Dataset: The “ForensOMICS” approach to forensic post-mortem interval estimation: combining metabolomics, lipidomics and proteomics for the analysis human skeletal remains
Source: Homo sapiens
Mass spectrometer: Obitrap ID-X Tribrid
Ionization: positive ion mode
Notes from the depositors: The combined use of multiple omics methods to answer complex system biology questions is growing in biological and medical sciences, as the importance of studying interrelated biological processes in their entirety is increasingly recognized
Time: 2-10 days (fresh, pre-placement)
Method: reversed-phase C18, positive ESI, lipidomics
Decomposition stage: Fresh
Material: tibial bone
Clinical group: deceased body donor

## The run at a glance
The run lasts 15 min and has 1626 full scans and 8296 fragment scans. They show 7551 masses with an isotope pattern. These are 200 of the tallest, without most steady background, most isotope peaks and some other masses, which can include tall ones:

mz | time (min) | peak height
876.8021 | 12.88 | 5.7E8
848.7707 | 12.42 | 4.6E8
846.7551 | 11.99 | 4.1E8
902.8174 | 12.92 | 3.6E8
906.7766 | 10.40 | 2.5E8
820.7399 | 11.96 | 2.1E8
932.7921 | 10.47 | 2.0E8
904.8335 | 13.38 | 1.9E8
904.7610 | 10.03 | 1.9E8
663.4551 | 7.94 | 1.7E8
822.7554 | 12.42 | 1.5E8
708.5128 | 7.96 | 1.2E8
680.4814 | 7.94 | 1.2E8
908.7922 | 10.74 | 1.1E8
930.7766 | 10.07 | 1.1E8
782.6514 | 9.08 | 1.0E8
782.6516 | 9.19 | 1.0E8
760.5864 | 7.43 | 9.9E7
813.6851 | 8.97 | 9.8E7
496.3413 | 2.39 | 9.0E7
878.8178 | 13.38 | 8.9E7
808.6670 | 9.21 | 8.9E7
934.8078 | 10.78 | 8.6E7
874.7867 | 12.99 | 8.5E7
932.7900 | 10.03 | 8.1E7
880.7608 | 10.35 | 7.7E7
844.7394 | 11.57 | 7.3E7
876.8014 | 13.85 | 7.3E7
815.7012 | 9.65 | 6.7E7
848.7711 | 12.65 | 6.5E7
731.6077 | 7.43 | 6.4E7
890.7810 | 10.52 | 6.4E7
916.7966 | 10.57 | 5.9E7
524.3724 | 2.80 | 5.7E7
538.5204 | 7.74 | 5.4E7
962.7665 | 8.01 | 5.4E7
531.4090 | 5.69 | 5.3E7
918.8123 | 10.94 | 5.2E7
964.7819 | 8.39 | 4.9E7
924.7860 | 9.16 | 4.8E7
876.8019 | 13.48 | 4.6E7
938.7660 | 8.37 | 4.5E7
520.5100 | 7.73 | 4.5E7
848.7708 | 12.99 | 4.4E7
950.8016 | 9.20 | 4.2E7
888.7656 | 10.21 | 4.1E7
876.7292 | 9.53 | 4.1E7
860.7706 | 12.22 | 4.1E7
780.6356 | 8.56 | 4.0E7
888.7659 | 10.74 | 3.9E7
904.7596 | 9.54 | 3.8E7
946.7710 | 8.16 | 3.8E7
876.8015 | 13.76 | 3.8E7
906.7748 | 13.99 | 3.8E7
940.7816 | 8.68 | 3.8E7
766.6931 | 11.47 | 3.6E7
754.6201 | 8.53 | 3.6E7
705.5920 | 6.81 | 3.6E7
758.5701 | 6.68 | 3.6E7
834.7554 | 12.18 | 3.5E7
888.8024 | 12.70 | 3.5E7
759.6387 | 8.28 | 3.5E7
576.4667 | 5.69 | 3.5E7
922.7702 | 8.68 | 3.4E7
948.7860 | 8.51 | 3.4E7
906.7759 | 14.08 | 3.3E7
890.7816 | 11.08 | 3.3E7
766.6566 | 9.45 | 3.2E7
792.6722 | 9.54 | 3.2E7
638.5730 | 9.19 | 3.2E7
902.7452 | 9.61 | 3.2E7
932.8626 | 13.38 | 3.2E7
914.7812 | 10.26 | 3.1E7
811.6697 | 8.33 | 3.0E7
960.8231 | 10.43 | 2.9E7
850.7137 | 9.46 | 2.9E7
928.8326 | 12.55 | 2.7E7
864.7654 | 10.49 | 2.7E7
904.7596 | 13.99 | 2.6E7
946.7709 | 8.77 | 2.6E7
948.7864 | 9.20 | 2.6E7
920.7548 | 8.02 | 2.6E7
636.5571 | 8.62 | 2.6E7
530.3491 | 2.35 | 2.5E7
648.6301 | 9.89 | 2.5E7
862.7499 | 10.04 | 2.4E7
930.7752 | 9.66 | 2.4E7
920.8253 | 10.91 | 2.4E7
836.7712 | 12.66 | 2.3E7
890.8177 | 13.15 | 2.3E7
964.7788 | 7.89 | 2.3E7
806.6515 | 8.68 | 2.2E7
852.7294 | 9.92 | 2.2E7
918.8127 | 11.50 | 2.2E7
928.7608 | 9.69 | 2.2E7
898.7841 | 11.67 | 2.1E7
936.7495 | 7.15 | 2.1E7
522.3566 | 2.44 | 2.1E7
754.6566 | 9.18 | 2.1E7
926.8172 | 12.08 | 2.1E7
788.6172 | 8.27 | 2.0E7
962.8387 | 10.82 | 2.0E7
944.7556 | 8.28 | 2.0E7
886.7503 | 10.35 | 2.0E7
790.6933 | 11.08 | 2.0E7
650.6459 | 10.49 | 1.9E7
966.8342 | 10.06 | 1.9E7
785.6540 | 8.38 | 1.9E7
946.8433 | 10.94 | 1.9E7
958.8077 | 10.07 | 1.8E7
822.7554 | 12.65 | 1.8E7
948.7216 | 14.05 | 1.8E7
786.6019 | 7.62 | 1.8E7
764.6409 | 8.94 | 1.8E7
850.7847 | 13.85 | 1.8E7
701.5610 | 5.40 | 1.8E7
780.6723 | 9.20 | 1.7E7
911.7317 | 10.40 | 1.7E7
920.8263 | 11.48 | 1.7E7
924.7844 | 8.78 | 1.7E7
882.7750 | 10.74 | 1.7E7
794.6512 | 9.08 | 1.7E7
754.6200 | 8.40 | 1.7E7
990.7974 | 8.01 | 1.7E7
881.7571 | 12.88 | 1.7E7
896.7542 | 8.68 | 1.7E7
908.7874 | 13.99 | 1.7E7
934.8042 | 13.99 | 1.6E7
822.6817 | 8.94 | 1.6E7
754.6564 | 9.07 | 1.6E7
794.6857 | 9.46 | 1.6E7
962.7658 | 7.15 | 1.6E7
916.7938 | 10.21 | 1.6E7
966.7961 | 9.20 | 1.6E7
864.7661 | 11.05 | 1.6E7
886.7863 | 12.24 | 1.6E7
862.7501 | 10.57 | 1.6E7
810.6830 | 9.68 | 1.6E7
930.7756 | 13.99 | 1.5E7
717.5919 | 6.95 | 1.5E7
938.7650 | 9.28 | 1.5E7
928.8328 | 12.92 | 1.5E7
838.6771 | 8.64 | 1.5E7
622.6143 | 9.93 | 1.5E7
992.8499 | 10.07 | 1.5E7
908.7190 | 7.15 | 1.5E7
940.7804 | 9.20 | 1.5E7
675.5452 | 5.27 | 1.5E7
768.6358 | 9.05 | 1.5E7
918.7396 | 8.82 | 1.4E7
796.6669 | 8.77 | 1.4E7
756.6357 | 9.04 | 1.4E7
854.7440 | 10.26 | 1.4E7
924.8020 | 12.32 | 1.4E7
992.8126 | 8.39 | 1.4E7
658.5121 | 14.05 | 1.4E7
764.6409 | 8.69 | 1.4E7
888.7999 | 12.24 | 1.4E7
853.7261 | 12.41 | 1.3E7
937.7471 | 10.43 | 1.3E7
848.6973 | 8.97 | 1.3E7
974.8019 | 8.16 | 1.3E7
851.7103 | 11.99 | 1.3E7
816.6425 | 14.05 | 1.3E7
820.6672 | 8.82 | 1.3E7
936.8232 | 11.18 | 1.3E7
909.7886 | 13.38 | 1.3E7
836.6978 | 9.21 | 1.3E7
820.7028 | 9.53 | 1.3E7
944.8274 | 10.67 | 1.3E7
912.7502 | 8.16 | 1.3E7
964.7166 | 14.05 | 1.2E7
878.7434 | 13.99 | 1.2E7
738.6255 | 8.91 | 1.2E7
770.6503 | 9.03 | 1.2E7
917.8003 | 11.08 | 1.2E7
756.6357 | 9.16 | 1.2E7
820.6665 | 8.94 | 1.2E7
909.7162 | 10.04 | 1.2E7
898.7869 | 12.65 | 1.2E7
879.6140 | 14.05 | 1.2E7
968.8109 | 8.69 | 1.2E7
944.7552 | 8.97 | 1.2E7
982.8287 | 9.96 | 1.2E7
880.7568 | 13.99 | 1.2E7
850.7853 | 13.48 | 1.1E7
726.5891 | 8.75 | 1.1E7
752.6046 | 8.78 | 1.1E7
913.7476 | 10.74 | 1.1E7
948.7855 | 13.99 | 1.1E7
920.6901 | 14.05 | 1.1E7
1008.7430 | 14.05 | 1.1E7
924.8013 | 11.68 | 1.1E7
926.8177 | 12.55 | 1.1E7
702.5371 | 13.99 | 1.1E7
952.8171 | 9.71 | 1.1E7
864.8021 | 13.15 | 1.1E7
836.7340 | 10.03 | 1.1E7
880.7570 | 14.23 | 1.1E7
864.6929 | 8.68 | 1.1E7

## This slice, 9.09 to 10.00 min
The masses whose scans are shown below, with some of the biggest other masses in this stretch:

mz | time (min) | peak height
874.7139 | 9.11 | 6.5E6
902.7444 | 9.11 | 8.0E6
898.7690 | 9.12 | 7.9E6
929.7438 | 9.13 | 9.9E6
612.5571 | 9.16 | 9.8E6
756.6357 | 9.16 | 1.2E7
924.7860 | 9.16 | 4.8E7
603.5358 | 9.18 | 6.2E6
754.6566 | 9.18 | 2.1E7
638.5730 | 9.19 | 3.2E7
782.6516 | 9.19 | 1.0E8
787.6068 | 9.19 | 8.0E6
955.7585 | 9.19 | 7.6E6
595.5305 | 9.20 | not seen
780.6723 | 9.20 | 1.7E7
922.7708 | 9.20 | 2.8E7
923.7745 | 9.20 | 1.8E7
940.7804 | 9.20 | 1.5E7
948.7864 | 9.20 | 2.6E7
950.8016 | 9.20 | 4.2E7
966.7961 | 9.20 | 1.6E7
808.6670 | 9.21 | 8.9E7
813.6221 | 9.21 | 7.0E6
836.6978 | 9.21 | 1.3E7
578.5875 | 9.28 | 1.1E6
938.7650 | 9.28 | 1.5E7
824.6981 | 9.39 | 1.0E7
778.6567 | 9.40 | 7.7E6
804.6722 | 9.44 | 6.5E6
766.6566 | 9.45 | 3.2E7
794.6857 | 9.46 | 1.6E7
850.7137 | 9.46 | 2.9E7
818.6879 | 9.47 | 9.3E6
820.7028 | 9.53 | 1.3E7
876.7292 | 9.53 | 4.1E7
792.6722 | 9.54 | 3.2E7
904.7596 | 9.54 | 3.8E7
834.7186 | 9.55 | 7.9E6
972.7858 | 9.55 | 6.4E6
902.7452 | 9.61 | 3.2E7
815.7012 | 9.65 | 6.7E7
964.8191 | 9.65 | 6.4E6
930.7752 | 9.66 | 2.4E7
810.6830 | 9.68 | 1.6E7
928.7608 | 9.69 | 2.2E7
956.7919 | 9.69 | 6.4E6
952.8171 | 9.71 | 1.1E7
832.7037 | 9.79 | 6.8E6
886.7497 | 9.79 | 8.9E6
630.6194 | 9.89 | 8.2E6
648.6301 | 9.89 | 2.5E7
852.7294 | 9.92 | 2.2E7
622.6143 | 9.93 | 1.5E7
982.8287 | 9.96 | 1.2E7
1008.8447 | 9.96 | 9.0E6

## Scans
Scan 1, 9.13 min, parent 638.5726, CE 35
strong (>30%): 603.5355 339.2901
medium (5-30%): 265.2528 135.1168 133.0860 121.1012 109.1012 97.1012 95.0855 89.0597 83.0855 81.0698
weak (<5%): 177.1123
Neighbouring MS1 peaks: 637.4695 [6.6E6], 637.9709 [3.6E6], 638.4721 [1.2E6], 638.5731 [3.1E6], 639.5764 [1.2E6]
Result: Best ion formula, uncertain: C39H76NO5+.
Fragment ions: m/z 603.5355 C39H71O4+ (H2O + NH3 lost); m/z 339.2901 C21H39O3+; m/z 265.2528 C18H33O+; m/z 109.1012 C8H13+; m/z 97.1012 C7H13+; m/z 95.0855 C7H11+; m/z 83.0855 C6H11+; m/z 81.0698 C6H9+

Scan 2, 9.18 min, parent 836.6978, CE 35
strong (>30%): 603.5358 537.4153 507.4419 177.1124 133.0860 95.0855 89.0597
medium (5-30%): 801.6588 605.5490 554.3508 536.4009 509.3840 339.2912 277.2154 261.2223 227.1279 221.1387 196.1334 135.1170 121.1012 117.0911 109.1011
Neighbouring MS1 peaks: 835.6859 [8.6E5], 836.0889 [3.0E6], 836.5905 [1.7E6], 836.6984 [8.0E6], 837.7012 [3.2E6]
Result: The ion is C50H94NO8+. Class: Glycerolipids.
Fragment ions: m/z 801.6588 C50H89O7+ (H2O + NH3 lost); m/z 605.5490 C39H73O4+; m/z 603.5358 C39H71O4+; m/z 537.4153 C32H57O6+; m/z 509.3840 C30H53O6+; m/z 507.4419 C32H59O4+; m/z 339.2912 C24H37N+•; m/z 277.2154 C18H29O2+; m/z 261.2223 C18H29O+; m/z 227.1279 C12H19O4+; m/z 196.1334 C11H18NO2+; m/z 117.0911 C6H13O2+; m/z 109.1011 C8H13+; m/z 95.0855 C7H11+

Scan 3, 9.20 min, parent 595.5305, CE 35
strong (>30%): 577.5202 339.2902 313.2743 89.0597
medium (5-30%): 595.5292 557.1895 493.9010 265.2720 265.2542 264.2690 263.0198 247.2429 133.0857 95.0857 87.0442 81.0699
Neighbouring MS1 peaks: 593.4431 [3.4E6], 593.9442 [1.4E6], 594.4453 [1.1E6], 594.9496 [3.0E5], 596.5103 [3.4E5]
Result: Likely formula C37H70O5 ([M+H]+, ion C37H71O5+). Class: Glycerolipids.
Fragment ions: m/z 595.5292 C37H71O5+ (precursor); m/z 577.5202 C37H69O4+ (H2O lost); m/z 339.2902 C21H39O3+; m/z 313.2743 C19H37O3+; m/z 247.2429 C18H31+; m/z 95.0857 C7H11+; m/z 87.0442 C4H7O2+; m/z 81.0699 C6H9+

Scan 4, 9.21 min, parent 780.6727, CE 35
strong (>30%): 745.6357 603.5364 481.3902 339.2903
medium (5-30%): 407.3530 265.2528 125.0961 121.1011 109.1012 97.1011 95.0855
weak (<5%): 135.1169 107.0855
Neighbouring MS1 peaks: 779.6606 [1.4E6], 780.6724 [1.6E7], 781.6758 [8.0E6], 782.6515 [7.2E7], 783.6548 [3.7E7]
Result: Likely formula C47H86O7 ([M+NH4]+, ion C47H90NO7+). Class: Glycerolipids.
Fragment ions: m/z 745.6357 C47H85O6+ (H2O + NH3 lost); m/z 603.5364 C39H71O4+; m/z 481.3902 C29H53O5+; m/z 407.3530 C26H47O3+; m/z 339.2903 C21H39O3+; m/z 265.2528 C18H33O+; m/z 125.0961 C8H13O+; m/z 109.1012 C8H13+; m/z 107.0855 C8H11+; m/z 97.1011 C7H13+; m/z 95.0855 C7H11+

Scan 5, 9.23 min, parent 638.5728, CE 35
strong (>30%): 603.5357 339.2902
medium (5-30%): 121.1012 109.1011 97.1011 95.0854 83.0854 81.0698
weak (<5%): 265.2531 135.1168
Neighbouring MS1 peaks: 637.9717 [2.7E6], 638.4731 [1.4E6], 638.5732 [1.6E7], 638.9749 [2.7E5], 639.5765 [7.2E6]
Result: Level 3: DG 18:1_18:1 | C39H72O5 | [M+NH4]+.
Fragment ions: m/z 603.5357 C39H71O4+ (H2O + NH3 lost); m/z 339.2902 C21H39O3+; m/z 265.2531 C18H33O+; m/z 109.1011 C8H13+; m/z 97.1011 C7H13+; m/z 95.0854 C7H11+; m/z 83.0854 C6H11+; m/z 81.0698 C6H9+

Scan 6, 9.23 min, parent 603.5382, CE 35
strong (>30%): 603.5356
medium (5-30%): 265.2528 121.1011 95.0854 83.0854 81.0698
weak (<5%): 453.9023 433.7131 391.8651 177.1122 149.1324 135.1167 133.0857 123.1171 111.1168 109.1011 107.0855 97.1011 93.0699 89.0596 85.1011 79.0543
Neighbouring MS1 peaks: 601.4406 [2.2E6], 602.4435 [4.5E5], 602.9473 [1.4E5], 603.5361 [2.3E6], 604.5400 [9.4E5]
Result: Comes out with scan 5, and together they fit one molecule, C39H72O5, as [M+NH4]+ there and [M+H-H2O]+ here. The ion is then C39H71O4+.
Fragment ions: m/z 603.5356 C39H71O4+ (precursor); m/z 265.2528 C18H33O+; m/z 149.1324 C11H17+; m/z 123.1171 C9H15+; m/z 111.1168 C8H15+; m/z 109.1011 C8H13+; m/z 107.0855 C8H11+; m/z 97.1011 C7H13+; m/z 95.0854 C7H11+; m/z 93.0699 C7H9+; m/z 85.1011 C6H13+; m/z 83.0854 C6H11+; m/z 81.0698 C6H9+; m/z 79.0543 C6H7+

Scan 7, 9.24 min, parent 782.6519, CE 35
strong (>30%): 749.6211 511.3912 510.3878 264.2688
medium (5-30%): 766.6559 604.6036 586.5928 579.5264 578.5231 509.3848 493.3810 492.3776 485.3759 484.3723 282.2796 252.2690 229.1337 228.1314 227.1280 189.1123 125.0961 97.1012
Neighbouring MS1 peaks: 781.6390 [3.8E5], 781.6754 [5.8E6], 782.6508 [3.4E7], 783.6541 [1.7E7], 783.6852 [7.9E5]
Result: hexosylceramide; HexCer 18:1;O2/22:1; C46H87NO8; [M+H]+. Double-bond positions are not determined.
Fragment ions: m/z 604.6036 C40H78NO2+; m/z 586.5928 C40H76NO+; m/z 509.3848 C30H53O6+; m/z 282.2796 C18H36NO+; m/z 264.2688 C18H34N+; m/z 252.2690 C17H34N+; m/z 227.1280 C12H19O4+; m/z 189.1123 C9H17O4+; m/z 125.0961 C8H13O+; m/z 97.1012 C7H13+

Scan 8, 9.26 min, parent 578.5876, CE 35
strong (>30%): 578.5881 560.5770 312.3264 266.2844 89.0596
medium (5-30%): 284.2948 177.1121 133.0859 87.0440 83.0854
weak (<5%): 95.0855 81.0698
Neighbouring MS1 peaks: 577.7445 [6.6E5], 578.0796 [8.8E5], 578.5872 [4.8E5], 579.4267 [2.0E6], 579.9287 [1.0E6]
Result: The ion is C38H76NO2+.
Fragment ions: m/z 578.5881 C38H76NO2+ (precursor); m/z 560.5770 C38H74NO+ (H2O lost); m/z 312.3264 C20H42NO+; m/z 284.2948 C18H38NO+; m/z 266.2844 C18H36N+; m/z 95.0855 C7H11+; m/z 87.0440 C4H7O2+; m/z 83.0854 C6H11+; m/z 81.0698 C6H9+
Possible structures for C38H75NO2 [M+H]+ (probability): N-[(E,2S,3R)-3-hydroxyoctadec-4-en-2-yl]icosanamide, CCCCCCCCCCCCCC=CC(O)C(C)NC(=O)CCCCCCCCCCCCCCCCCCC: 0.24; not listed: 0.76

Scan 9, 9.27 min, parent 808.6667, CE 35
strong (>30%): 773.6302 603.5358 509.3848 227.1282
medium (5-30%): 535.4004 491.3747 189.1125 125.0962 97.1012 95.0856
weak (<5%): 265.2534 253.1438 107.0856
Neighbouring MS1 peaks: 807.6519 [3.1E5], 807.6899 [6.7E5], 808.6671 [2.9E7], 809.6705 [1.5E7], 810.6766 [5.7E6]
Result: Best ion formula, uncertain: C48H90NO8+.
Fragment ions: m/z 773.6302 C48H85O7+ (H2O + NH3 lost); m/z 603.5358 C39H71O4+; m/z 535.4004 C32H55O6+; m/z 509.3848 C30H53O6+; m/z 491.3747 C30H51O5+; m/z 265.2534 C18H33O+; m/z 253.1438 C14H21O4+; m/z 227.1282 C12H19O4+; m/z 189.1125 C9H17O4+; m/z 125.0962 C8H13O+; m/z 107.0856 C8H11+; m/z 97.1012 C7H13+; m/z 95.0856 C7H11+

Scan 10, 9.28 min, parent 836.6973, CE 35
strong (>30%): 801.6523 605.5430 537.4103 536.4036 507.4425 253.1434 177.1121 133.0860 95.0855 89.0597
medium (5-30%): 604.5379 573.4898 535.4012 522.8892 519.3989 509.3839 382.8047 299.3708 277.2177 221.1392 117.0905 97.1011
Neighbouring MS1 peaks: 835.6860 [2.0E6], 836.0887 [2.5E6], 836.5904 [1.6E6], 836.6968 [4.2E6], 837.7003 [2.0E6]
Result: Best ion formula, uncertain: C50H94NO8+. The spectrum may be mixed.
Fragment ions: m/z 573.4898 C37H65O4+; m/z 535.4012 C32H55O6+; m/z 509.3839 C30H53O6+; m/z 507.4425 C32H59O4+; m/z 253.1434 C14H21O4+; m/z 117.0905 C6H13O2+; m/z 97.1011 C7H13+; m/z 95.0855 C7H11+

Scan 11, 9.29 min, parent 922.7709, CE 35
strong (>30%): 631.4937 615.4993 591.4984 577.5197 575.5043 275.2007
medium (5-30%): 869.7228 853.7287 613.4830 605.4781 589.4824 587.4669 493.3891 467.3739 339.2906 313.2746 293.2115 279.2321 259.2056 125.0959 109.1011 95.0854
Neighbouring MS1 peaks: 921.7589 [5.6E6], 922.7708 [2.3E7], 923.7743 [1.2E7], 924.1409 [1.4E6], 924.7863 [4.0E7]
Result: Best ion formula, uncertain: C55H104NO9+.
Fragment ions: m/z 869.7228 C55H97O7+ (2 H2O + NH3 lost); m/z 605.4781 C37H65O6+; m/z 591.4984 C37H67O5+; m/z 589.4824 C37H65O5+; m/z 577.5197 C37H69O4+; m/z 575.5043 C37H67O4+; m/z 493.3891 C30H53O5+; m/z 467.3739 C28H51O5+; m/z 339.2906 C21H39O3+; m/z 313.2746 C19H37O3+; m/z 293.2115 C18H29O3+; m/z 279.2321 C18H31O2+; m/z 275.2007 C18H27O2+; m/z 259.2056 C18H27O+; m/z 125.0959 C8H13O+; m/z 109.1011 C8H13+; m/z 95.0854 C7H11+

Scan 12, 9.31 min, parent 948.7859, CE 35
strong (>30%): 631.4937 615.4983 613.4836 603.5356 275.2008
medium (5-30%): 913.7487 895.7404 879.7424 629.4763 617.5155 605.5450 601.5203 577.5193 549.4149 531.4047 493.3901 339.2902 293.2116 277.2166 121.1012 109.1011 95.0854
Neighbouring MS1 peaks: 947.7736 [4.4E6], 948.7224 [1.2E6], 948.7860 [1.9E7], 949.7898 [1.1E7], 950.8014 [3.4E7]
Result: Best ion formula, uncertain: C57H106NO9+.
Fragment ions: m/z 913.7487 C57H101O8+ (H2O + NH3 lost); m/z 895.7404 C57H99O7+ (2 H2O + NH3 lost); m/z 631.4937 C39H67O6+; m/z 617.5155 C39H69O5+; m/z 615.4983 C39H67O5+; m/z 603.5356 C39H71O4+; m/z 601.5203 C39H69O4+; m/z 577.5193 C37H69O4+; m/z 549.4149 C33H57O6+; m/z 531.4047 C33H55O5+; m/z 493.3901 C30H53O5+; m/z 339.2902 C21H39O3+; m/z 293.2116 C18H29O3+; m/z 277.2166 C18H29O2+; m/z 275.2008 C18H27O2+; m/z 109.1011 C8H13+; m/z 95.0854 C7H11+

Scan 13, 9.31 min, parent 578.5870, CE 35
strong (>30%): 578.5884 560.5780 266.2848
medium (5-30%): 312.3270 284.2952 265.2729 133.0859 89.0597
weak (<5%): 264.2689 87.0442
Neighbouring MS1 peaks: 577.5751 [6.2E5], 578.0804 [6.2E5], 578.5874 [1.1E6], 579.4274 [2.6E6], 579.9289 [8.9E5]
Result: The ion is C38H76NO2+.
Fragment ions: m/z 578.5884 C38H76NO2+ (precursor); m/z 560.5780 C38H74NO+ (H2O lost); m/z 312.3270 C20H42NO+; m/z 284.2952 C18H38NO+; m/z 266.2848 C18H36N+; m/z 264.2689 C18H34N+; m/z 87.0442 C4H7O2+
Possible structures for C38H75NO2 [M+H]+ (probability): N-[(E,2S,3R)-3-hydroxyoctadec-4-en-2-yl]icosanamide, CCCCCCCCCCCCCC=CC(O)C(C)NC(=O)CCCCCCCCCCCCCCCCCCC: 0.24; not listed: 0.76

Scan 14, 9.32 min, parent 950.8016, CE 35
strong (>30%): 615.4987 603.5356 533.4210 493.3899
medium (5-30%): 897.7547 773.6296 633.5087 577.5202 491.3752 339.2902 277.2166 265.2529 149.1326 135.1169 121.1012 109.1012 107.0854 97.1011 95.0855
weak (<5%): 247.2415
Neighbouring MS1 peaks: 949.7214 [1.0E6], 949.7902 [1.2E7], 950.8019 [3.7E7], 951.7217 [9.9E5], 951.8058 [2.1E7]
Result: Best ion formula, uncertain: C57H108NO9+.
Fragment ions: m/z 897.7547 C57H101O7+ (2 H2O + NH3 lost); m/z 633.5087 C39H69O6+; m/z 603.5356 C39H71O4+; m/z 577.5202 C37H69O4+; m/z 533.4210 C33H57O5+; m/z 493.3899 C30H53O5+; m/z 339.2902 C21H39O3+; m/z 277.2166 C18H29O2+; m/z 265.2529 C18H33O+; m/z 247.2415 C18H31+; m/z 149.1326 C11H17+; m/z 109.1012 C8H13+; m/z 107.0854 C8H11+; m/z 97.1011 C7H13+; m/z 95.0855 C7H11+

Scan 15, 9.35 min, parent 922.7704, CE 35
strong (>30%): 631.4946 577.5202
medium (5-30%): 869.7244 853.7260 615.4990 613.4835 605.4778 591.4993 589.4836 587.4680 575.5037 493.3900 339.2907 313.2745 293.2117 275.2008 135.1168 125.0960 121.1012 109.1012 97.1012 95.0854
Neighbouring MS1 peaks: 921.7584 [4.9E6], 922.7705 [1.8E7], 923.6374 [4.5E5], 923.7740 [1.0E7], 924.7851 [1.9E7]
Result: Likely formula C55H100O9 ([M+NH4]+, ion C55H104NO9+). Class: Glycerolipids.
Fragment ions: m/z 869.7244 C55H97O7+ (2 H2O + NH3 lost); m/z 605.4778 C37H65O6+; m/z 591.4993 C37H67O5+; m/z 589.4836 C37H65O5+; m/z 577.5202 C37H69O4+; m/z 575.5037 C37H67O4+; m/z 493.3900 C30H53O5+; m/z 339.2907 C21H39O3+; m/z 313.2745 C19H37O3+; m/z 293.2117 C18H29O3+; m/z 275.2008 C18H27O2+; m/z 125.0960 C8H13O+; m/z 109.1012 C8H13+; m/z 97.1012 C7H13+; m/z 95.0854 C7H11+

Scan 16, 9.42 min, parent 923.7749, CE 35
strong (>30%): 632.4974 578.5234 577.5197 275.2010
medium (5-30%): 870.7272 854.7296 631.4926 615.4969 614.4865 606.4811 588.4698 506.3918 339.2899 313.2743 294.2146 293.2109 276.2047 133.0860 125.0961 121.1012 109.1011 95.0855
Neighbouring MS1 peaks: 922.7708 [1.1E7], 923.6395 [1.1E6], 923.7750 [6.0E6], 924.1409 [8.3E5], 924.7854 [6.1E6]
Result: Best ion formula, uncertain: C55H104NO9+. What was isolated is the M+1 isotope of that ion.

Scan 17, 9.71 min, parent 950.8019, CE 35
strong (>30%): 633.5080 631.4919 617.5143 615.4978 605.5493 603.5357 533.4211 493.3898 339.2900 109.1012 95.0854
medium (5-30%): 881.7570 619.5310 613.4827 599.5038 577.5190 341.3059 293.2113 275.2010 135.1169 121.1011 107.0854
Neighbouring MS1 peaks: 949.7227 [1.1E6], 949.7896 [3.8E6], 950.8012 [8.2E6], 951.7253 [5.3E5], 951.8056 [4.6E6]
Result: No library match. Formula: undetermined. Small ions: 109.1012 C8H13+, 107.0854 C8H11+, 95.0854 C7H11+.

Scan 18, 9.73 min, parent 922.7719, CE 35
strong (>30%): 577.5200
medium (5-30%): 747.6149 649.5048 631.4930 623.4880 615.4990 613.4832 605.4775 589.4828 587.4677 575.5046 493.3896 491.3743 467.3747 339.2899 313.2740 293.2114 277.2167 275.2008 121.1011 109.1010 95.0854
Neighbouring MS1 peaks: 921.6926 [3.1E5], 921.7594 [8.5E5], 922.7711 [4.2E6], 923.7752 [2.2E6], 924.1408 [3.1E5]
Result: Likely formula C55H100O9 ([M+NH4]+, ion C55H104NO9+). Class: Glycerolipids.
Fragment ions: m/z 747.6149 C46H83O7+; m/z 649.5048 C39H69O7+; m/z 623.4880 C37H67O7+; m/z 605.4775 C37H65O6+; m/z 589.4828 C37H65O5+; m/z 577.5200 C37H69O4+; m/z 575.5046 C37H67O4+; m/z 493.3896 C30H53O5+; m/z 491.3743 C30H51O5+; m/z 467.3747 C28H51O5+; m/z 339.2899 C21H39O3+; m/z 313.2740 C19H37O3+; m/z 293.2114 C18H29O3+; m/z 277.2167 C18H29O2+; m/z 275.2008 C18H27O2+; m/z 109.1010 C8H13+; m/z 95.0854 C7H11+

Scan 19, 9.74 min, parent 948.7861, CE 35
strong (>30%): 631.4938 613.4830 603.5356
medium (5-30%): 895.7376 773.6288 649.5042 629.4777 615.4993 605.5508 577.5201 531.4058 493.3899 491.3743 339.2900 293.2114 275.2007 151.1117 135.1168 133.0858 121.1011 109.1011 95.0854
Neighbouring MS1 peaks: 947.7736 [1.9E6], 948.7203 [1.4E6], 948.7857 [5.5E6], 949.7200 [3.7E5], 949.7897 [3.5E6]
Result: Best ion formula, uncertain: C57H106NO9+.
Fragment ions: m/z 895.7376 C57H99O7+ (2 H2O + NH3 lost); m/z 773.6288 C48H85O7+; m/z 649.5042 C39H69O7+; m/z 631.4938 C39H67O6+; m/z 615.4993 C39H67O5+; m/z 605.5508 C39H73O4+; m/z 603.5356 C39H71O4+; m/z 577.5201 C37H69O4+; m/z 531.4058 C33H55O5+; m/z 493.3899 C30H53O5+; m/z 491.3743 C30H51O5+; m/z 339.2900 C21H39O3+; m/z 293.2114 C18H29O3+; m/z 275.2007 C18H27O2+; m/z 151.1117 C10H15O+; m/z 109.1011 C8H13+; m/z 95.0854 C7H11+

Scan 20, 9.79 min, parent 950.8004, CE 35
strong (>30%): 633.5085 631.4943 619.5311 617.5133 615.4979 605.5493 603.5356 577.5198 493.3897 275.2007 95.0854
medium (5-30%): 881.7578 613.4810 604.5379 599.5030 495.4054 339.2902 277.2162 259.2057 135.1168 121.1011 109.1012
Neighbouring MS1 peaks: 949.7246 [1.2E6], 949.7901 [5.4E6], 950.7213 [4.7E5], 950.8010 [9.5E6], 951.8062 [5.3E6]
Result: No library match. Formula: undetermined. Small ions: 109.1012 C8H13+, 95.0854 C7H11+.

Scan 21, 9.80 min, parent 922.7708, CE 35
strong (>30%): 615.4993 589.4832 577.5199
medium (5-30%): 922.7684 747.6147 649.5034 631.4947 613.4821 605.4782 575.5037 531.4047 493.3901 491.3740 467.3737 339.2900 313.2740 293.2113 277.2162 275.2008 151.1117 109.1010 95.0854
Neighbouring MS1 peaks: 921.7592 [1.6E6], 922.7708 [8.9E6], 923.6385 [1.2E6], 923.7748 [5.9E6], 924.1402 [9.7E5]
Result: Likely formula C55H100O9 ([M+NH4]+, ion C55H104NO9+). Class: Glycerolipids.
Fragment ions: m/z 922.7684 C55H104NO9+ (precursor); m/z 747.6147 C46H83O7+; m/z 649.5034 C39H69O7+; m/z 605.4782 C37H65O6+; m/z 589.4832 C37H65O5+; m/z 577.5199 C37H69O4+; m/z 575.5037 C37H67O4+; m/z 493.3901 C30H53O5+; m/z 491.3740 C30H51O5+; m/z 467.3737 C28H51O5+; m/z 339.2900 C21H39O3+; m/z 313.2740 C19H37O3+; m/z 293.2113 C18H29O3+; m/z 277.2162 C18H29O2+; m/z 275.2008 C18H27O2+; m/z 151.1117 C10H15O+; m/z 109.1010 C8H13+; m/z 95.0854 C7H11+

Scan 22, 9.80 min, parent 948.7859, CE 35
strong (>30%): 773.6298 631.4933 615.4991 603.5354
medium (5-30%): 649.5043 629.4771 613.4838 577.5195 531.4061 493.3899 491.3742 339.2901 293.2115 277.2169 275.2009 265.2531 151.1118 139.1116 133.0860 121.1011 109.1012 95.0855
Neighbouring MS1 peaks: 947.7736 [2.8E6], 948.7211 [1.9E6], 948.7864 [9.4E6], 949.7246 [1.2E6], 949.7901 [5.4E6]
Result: Best ion formula, uncertain: C57H106NO9+.
Fragment ions: m/z 773.6298 C48H85O7+; m/z 649.5043 C39H69O7+; m/z 631.4933 C39H67O6+; m/z 615.4991 C39H67O5+; m/z 603.5354 C39H71O4+; m/z 577.5195 C37H69O4+; m/z 531.4061 C33H55O5+; m/z 493.3899 C30H53O5+; m/z 491.3742 C30H51O5+; m/z 339.2901 C21H39O3+; m/z 293.2115 C18H29O3+; m/z 277.2169 C18H29O2+; m/z 275.2009 C18H27O2+; m/z 265.2531 C18H33O+; m/z 151.1118 C10H15O+; m/z 139.1116 C9H15O+; m/z 109.1012 C8H13+; m/z 95.0855 C7H11+

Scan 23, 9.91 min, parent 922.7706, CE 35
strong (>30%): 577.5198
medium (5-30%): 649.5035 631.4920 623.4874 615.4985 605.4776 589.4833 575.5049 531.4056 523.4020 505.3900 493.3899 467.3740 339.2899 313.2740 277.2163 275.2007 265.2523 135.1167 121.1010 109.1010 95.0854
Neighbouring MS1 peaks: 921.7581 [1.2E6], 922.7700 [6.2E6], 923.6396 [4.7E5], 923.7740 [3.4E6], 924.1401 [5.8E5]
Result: Likely formula C55H100O9 ([M+NH4]+, ion C55H104NO9+). Class: Glycerolipids.
Fragment ions: m/z 649.5035 C39H69O7+; m/z 623.4874 C37H67O7+; m/z 605.4776 C37H65O6+; m/z 589.4833 C37H65O5+; m/z 577.5198 C37H69O4+; m/z 575.5049 C37H67O4+; m/z 505.3900 C31H53O5+; m/z 493.3899 C30H53O5+; m/z 467.3740 C28H51O5+; m/z 339.2899 C21H39O3+; m/z 313.2740 C19H37O3+; m/z 277.2163 C18H29O2+; m/z 275.2007 C18H27O2+; m/z 265.2523 C18H33O+; m/z 109.1010 C8H13+; m/z 95.0854 C7H11+

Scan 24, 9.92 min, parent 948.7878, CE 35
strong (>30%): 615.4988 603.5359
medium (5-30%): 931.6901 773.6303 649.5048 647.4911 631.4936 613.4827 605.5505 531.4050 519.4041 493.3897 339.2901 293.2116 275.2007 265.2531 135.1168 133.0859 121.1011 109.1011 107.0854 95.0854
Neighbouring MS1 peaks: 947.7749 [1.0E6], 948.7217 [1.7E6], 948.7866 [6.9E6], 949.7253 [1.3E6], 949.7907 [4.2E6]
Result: Best ion formula, uncertain: C57H106NO9+.
Fragment ions: m/z 773.6303 C48H85O7+; m/z 649.5048 C39H69O7+; m/z 647.4911 C39H67O7+; m/z 631.4936 C39H67O6+; m/z 615.4988 C39H67O5+; m/z 605.5505 C39H73O4+; m/z 603.5359 C39H71O4+; m/z 531.4050 C33H55O5+; m/z 519.4041 C32H55O5+; m/z 493.3897 C30H53O5+; m/z 339.2901 C21H39O3+; m/z 293.2116 C18H29O3+; m/z 275.2007 C18H27O2+; m/z 265.2531 C18H33O+; m/z 109.1011 C8H13+; m/z 107.0854 C8H11+; m/z 95.0854 C7H11+

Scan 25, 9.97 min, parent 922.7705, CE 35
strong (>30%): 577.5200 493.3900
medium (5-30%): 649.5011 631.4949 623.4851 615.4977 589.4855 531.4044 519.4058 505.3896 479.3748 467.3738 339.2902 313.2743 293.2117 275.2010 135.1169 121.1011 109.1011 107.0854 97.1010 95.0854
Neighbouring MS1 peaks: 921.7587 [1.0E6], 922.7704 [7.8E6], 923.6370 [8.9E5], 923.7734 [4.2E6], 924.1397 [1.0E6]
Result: Likely formula C55H100O9 ([M+NH4]+, ion C55H104NO9+).
Fragment ions: m/z 649.5011 C39H69O7+; m/z 577.5200 C37H69O4+; m/z 519.4058 C32H55O5+; m/z 505.3896 C31H53O5+; m/z 493.3900 C30H53O5+; m/z 479.3748 C29H51O5+; m/z 467.3738 C28H51O5+; m/z 339.2902 C21H39O3+; m/z 313.2743 C19H37O3+; m/z 293.2117 C18H29O3+; m/z 275.2010 C18H27O2+; m/z 109.1011 C8H13+; m/z 107.0854 C8H11+; m/z 97.1010 C7H13+; m/z 95.0854 C7H11+

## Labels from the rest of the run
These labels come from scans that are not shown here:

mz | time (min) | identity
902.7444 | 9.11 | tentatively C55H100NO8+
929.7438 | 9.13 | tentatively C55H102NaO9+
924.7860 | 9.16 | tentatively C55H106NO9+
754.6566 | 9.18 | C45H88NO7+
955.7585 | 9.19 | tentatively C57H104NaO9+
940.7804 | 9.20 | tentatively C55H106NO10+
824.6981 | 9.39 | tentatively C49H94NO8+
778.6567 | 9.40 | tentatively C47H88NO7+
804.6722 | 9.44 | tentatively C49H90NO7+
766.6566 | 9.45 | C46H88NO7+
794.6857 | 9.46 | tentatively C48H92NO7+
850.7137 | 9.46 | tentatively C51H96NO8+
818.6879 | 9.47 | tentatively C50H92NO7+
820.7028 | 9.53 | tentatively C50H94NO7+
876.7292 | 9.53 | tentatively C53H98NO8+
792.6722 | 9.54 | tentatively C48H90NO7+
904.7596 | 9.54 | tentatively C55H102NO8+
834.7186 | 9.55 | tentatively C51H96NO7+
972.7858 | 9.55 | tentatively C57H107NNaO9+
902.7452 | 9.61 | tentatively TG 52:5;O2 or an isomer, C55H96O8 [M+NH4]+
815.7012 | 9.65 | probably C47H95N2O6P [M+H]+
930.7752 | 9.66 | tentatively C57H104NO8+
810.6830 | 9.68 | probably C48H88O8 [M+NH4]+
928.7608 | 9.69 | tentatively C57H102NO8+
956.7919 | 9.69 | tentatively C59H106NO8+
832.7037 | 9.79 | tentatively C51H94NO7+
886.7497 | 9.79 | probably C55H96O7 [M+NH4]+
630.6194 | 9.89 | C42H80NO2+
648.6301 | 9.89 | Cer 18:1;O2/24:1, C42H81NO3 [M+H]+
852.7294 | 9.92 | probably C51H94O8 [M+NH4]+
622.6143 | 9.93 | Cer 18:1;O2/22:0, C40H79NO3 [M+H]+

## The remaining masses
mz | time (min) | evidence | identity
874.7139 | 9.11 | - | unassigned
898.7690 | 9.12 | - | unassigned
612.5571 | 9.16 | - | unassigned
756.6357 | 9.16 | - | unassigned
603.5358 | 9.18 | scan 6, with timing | probably [M+H-H2O]+ of the molecule that gives 638.5730 (DG 18:1_18:1)
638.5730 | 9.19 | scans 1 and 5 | DG 18:1_18:1, C39H72O5 [M+NH4]+
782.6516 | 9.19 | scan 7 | HexCer 18:1;O2/22:1, C46H87NO8 [M+H]+
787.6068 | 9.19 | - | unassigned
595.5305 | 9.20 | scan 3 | probably C37H70O5 [M+H]+ (not in the survey scan, so doubtful)
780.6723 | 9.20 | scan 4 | probably C47H86O7 [M+NH4]+
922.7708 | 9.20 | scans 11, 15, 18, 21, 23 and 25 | probably C55H100O9 [M+NH4]+
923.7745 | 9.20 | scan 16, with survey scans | probably an isotope peak of 922.7708
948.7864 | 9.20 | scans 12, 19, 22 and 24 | tentatively C57H106NO9+
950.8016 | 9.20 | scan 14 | tentatively C57H108NO9+
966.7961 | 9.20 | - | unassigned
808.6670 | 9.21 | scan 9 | tentatively C48H90NO8+
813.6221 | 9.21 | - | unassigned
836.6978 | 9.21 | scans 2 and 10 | C50H94NO8+
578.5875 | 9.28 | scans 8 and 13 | C38H76NO2+
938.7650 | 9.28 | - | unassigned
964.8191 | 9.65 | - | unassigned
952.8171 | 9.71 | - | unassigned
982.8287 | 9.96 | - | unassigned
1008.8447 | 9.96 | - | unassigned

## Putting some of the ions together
- At 9.19 min, 2 masses probably come from one molecule, DG 18:1_18:1 (C39H72O5): 638.5730 [M+NH4]+ and 603.5358 [M+H-H2O]+.